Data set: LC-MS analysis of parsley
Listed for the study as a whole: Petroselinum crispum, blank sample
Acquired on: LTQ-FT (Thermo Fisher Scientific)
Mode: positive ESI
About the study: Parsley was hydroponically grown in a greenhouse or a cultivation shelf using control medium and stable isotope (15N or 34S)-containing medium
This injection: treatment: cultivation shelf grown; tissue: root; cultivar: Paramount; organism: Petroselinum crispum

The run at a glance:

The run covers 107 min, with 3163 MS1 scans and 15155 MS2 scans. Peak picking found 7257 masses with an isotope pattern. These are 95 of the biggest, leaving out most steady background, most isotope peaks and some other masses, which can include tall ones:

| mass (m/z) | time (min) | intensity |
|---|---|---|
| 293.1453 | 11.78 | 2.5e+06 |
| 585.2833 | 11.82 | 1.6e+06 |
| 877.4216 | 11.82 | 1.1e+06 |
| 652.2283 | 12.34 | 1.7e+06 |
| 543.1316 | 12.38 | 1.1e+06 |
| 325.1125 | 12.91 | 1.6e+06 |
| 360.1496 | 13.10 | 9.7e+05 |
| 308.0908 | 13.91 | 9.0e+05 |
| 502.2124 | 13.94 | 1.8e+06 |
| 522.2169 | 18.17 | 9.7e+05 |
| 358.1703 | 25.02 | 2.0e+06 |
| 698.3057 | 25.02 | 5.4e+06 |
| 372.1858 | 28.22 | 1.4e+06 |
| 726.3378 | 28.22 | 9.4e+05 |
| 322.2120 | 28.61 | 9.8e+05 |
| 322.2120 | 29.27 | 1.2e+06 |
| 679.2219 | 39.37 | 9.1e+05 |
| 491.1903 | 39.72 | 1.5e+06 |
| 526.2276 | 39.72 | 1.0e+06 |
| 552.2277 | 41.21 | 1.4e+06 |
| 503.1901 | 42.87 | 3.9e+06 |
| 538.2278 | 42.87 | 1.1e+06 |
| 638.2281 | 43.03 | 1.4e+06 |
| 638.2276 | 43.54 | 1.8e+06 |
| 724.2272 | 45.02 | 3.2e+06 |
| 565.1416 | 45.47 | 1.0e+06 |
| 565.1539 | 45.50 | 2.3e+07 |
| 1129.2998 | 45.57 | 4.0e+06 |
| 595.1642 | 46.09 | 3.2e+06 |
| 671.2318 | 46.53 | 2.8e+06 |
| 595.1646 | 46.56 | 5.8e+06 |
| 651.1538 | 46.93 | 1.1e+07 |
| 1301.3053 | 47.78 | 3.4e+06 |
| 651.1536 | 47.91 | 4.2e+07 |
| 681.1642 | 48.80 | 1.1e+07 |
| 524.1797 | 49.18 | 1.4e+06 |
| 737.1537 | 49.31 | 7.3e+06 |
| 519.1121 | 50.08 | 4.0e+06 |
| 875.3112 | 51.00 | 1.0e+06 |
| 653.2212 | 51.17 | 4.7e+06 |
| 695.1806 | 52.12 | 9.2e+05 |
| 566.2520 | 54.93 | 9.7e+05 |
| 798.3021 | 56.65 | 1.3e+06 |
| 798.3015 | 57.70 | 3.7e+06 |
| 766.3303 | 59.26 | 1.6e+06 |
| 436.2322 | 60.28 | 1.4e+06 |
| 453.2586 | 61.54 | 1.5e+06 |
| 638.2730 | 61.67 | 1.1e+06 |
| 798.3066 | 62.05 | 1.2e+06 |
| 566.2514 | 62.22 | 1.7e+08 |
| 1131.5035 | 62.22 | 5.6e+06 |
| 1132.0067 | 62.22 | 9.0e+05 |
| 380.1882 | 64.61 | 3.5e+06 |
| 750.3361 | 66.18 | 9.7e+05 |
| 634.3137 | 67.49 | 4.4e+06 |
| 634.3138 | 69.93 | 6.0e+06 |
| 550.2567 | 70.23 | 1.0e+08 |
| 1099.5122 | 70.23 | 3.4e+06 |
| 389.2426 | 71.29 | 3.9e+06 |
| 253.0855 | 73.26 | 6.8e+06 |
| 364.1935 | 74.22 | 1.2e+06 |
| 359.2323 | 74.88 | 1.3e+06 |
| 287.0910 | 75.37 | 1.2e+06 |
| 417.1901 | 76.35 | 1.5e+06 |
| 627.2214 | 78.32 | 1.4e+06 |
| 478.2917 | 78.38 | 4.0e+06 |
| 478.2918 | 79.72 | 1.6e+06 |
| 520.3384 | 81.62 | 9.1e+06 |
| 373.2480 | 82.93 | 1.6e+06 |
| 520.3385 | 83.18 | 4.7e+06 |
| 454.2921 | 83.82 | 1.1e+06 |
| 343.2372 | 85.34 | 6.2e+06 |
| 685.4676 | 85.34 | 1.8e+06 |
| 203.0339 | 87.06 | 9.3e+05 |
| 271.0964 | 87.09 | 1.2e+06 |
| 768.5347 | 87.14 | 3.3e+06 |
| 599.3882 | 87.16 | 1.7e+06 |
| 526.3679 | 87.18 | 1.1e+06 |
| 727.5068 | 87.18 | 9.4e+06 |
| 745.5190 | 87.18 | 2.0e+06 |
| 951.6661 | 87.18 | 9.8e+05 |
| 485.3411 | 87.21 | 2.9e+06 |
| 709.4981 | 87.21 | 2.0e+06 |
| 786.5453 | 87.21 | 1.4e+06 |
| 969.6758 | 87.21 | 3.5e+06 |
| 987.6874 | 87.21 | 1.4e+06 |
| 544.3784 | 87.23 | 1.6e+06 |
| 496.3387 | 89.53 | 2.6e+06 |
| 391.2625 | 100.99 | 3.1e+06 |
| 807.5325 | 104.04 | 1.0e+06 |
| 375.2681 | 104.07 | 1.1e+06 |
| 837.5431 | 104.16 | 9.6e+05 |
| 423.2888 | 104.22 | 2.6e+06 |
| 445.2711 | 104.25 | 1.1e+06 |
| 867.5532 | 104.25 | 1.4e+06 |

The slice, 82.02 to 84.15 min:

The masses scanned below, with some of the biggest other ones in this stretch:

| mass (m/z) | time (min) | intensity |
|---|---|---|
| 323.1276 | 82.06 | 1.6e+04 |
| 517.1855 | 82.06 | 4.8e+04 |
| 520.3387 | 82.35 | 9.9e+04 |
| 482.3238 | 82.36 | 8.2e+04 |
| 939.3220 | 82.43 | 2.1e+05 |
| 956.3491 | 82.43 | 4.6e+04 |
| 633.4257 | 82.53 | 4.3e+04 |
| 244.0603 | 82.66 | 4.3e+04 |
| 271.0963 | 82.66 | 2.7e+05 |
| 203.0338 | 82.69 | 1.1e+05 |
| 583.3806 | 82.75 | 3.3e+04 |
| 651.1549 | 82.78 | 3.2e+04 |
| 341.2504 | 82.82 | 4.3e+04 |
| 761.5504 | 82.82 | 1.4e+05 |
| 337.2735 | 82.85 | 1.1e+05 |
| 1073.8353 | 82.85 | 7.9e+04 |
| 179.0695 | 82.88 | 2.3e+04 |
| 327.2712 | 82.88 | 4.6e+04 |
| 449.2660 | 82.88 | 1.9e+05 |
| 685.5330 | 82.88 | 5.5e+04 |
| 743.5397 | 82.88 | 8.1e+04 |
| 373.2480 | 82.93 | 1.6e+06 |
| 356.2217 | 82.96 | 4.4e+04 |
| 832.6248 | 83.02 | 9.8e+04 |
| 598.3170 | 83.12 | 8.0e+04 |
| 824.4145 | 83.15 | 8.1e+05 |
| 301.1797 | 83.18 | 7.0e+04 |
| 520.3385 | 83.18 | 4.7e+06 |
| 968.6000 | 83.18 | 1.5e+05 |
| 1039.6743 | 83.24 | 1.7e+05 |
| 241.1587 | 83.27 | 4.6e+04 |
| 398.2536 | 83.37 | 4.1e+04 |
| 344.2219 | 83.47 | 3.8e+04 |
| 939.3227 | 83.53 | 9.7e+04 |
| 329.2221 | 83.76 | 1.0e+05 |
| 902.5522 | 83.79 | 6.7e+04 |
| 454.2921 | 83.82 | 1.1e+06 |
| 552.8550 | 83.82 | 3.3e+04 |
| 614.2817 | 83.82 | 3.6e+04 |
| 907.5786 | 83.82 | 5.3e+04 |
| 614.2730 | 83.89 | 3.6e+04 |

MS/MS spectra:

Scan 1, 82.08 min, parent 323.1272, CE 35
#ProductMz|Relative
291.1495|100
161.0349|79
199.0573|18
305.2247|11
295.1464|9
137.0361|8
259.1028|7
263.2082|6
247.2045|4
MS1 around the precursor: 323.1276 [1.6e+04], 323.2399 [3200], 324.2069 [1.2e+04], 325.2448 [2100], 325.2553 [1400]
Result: Tentative composition C20H19O4+. This scan alone may not settle the call. Some main peaks are unassigned, so the spectrum may be mixed.

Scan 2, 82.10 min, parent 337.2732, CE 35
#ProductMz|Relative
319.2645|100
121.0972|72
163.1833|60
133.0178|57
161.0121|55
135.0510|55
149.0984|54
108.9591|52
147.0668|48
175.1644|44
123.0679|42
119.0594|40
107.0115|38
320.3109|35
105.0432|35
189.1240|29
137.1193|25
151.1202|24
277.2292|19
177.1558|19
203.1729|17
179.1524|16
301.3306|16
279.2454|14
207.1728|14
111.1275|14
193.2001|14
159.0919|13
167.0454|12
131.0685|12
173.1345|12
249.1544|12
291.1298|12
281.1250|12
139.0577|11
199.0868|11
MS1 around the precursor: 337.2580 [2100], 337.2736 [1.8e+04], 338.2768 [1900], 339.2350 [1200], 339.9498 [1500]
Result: Tentative composition C21H37O3+. Some main peaks are unassigned, so the spectrum may be mixed.

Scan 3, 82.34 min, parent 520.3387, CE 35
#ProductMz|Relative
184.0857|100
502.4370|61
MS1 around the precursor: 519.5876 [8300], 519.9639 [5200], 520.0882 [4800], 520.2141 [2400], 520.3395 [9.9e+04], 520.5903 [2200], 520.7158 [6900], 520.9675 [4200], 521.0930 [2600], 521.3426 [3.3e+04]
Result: Tentatively the lipid LPC 18:2 (C26H51NO7P, [M]+). This scan alone may not settle the call. (p = 0.66)

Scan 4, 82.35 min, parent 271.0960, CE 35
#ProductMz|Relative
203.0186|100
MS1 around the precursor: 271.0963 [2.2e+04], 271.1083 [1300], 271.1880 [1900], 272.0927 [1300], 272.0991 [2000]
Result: Tentative composition C16H15O4+. This scan alone may not settle the call. Some main peaks are unassigned, so the spectrum may be mixed.

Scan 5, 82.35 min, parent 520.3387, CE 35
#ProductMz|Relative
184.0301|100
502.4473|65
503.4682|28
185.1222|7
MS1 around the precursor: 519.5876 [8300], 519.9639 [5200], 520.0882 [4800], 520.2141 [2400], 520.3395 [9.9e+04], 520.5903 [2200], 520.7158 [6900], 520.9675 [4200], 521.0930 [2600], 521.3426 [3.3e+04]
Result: Tentatively the lipid LPC 18:2 (C26H51NO7P, [M]+). This scan alone may not settle the call. (p = 0.66)

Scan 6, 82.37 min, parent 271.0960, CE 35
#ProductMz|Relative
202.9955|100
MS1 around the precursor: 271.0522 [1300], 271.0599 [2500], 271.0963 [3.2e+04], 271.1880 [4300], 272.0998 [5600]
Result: Tentative composition C16H15O4+. This scan alone may not settle the call. Some main peaks are unassigned, so the spectrum may be mixed.

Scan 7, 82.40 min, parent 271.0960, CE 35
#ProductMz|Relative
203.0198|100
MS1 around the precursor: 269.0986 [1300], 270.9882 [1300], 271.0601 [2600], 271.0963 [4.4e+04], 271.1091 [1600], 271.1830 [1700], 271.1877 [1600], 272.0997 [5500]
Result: Tentative composition C16H15O4+. This scan alone may not settle the call. Some main peaks are unassigned, so the spectrum may be mixed.

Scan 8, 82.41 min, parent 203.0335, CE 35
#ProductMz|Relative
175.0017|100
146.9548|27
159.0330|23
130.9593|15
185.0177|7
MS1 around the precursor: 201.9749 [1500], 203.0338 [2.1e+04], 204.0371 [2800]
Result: Tentative composition C11H7O4+. This scan alone may not settle the call. (p = 0.77)

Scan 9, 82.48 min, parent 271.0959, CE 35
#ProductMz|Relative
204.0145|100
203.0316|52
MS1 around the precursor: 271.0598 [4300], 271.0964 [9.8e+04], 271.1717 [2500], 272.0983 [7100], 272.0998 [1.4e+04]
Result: Tentative composition C16H15O4+. This scan alone may not settle the call. Some main peaks are unassigned, so the spectrum may be mixed.

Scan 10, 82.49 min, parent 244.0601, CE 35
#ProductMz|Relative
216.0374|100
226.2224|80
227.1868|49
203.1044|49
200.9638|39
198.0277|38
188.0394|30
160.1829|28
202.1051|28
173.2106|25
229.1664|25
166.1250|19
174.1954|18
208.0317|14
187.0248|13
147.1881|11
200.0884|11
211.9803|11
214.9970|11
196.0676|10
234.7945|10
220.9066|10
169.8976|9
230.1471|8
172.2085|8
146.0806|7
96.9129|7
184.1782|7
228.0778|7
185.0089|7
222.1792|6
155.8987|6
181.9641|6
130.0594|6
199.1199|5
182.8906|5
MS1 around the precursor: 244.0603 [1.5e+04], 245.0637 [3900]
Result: Tentative composition C13H10NO4+. Another ion of the same compound would help confirm this. Some main peaks are unassigned, so the spectrum may be mixed.

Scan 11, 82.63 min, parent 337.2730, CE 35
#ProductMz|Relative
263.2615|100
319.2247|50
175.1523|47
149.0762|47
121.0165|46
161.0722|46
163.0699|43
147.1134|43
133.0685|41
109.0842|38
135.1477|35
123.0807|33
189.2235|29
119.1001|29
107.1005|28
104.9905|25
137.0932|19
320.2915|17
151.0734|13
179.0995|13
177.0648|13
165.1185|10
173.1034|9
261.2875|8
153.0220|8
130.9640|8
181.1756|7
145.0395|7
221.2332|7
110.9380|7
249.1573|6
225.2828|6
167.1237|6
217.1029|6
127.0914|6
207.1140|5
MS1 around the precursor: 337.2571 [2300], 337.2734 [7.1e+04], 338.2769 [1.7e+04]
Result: Fragments with one fitting formula: 123.0807 C8H11O+.

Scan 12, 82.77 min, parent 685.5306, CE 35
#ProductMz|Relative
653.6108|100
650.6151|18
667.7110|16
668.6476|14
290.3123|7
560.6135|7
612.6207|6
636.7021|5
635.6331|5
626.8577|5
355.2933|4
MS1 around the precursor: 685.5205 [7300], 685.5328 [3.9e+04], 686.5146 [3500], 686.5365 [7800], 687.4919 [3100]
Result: Reads as inorganic or metal-containing ion. (p = 0.65)

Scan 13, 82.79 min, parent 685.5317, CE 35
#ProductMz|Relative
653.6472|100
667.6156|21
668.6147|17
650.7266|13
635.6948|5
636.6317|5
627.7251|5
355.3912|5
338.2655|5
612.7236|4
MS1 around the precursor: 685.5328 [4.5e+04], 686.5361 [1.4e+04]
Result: Reads as inorganic or metal-containing ion. (p = 0.65)

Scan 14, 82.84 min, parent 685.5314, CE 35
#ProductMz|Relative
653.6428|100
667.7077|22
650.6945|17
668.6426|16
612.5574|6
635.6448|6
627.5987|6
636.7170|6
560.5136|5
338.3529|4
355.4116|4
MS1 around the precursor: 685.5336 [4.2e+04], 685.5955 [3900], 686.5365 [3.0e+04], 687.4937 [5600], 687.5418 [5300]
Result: Reads as inorganic or metal-containing ion. (p = 0.65)

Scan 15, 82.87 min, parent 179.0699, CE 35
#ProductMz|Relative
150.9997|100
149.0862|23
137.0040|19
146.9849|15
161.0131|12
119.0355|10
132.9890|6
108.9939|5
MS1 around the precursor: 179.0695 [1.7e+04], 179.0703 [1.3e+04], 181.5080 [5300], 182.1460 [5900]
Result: Tentative composition C10H11O3+. This scan alone may not settle the call. Some main peaks are unassigned, so the spectrum may be mixed.

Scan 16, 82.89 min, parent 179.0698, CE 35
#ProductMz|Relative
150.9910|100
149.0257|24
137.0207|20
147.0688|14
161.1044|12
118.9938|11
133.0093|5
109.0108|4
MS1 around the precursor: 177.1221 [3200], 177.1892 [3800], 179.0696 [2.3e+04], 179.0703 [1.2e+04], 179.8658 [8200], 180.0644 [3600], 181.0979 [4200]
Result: Tentative composition C10H11O3+. This scan alone may not settle the call. Some main peaks are unassigned, so the spectrum may be mixed.

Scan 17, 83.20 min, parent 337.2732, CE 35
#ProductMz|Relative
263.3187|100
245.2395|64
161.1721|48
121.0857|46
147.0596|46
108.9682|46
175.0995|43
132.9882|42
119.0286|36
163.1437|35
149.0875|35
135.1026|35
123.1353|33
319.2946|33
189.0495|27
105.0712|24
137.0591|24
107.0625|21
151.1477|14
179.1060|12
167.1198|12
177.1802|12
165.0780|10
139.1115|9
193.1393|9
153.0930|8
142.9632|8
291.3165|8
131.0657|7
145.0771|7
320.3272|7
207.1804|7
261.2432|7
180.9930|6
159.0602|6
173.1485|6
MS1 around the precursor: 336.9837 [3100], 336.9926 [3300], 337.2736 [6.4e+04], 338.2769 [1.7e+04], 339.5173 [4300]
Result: Tentative composition C21H37O3+. Some main peaks are unassigned, so the spectrum may be mixed.

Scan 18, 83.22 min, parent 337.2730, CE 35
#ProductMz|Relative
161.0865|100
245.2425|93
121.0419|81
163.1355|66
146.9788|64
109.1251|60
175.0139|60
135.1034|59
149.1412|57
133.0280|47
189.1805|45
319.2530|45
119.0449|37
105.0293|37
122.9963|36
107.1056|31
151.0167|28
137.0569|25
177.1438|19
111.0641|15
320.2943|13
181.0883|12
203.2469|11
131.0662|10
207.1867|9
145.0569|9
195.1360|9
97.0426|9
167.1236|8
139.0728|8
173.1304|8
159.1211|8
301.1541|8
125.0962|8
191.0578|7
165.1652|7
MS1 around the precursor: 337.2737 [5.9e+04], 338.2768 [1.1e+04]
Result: Fragments with one fitting formula: 125.0962 C8H13O+.

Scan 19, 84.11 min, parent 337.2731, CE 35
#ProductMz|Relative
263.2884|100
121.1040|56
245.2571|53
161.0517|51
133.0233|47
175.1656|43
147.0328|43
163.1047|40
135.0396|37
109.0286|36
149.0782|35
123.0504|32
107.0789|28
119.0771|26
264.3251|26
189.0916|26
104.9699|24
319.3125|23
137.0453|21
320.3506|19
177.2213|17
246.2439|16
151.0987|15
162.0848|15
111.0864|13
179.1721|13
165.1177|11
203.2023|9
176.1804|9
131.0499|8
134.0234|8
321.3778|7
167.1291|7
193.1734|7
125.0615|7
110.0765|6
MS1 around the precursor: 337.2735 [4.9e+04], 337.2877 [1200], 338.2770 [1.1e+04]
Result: Tentative composition C21H37O3+. This scan alone may not settle the call. Some main peaks are unassigned, so the spectrum may be mixed.

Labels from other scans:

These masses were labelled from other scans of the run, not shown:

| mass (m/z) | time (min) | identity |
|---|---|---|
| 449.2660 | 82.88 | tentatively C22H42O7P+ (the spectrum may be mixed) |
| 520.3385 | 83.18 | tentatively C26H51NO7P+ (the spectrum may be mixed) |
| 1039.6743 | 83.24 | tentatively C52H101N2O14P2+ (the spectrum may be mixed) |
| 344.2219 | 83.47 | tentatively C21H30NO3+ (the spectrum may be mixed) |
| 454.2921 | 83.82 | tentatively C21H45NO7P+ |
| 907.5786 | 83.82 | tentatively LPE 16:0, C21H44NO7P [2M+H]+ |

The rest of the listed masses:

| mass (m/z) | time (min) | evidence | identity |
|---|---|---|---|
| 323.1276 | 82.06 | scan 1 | tentatively C20H19O4+ (the spectrum may be mixed) |
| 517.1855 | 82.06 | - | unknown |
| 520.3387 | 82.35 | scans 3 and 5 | tentatively LPC 18:2, C26H51NO7P [M]+ |
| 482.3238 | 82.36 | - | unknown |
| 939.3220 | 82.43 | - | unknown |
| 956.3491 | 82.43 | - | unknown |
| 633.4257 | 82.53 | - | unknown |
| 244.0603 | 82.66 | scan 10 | tentatively C13H10NO4+ (the spectrum may be mixed) |
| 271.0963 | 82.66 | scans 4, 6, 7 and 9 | tentatively C16H15O4+ (the spectrum may be mixed) |
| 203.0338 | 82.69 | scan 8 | tentatively C11H7O4+ |
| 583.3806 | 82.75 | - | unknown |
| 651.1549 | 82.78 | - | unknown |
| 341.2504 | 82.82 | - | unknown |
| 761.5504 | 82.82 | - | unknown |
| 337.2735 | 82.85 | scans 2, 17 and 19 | tentatively C21H37O3+ (the spectrum may be mixed) |
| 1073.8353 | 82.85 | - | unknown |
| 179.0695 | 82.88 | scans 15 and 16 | tentatively C10H11O3+ (the spectrum may be mixed) |
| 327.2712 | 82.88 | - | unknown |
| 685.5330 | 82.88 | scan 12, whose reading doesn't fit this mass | unknown |
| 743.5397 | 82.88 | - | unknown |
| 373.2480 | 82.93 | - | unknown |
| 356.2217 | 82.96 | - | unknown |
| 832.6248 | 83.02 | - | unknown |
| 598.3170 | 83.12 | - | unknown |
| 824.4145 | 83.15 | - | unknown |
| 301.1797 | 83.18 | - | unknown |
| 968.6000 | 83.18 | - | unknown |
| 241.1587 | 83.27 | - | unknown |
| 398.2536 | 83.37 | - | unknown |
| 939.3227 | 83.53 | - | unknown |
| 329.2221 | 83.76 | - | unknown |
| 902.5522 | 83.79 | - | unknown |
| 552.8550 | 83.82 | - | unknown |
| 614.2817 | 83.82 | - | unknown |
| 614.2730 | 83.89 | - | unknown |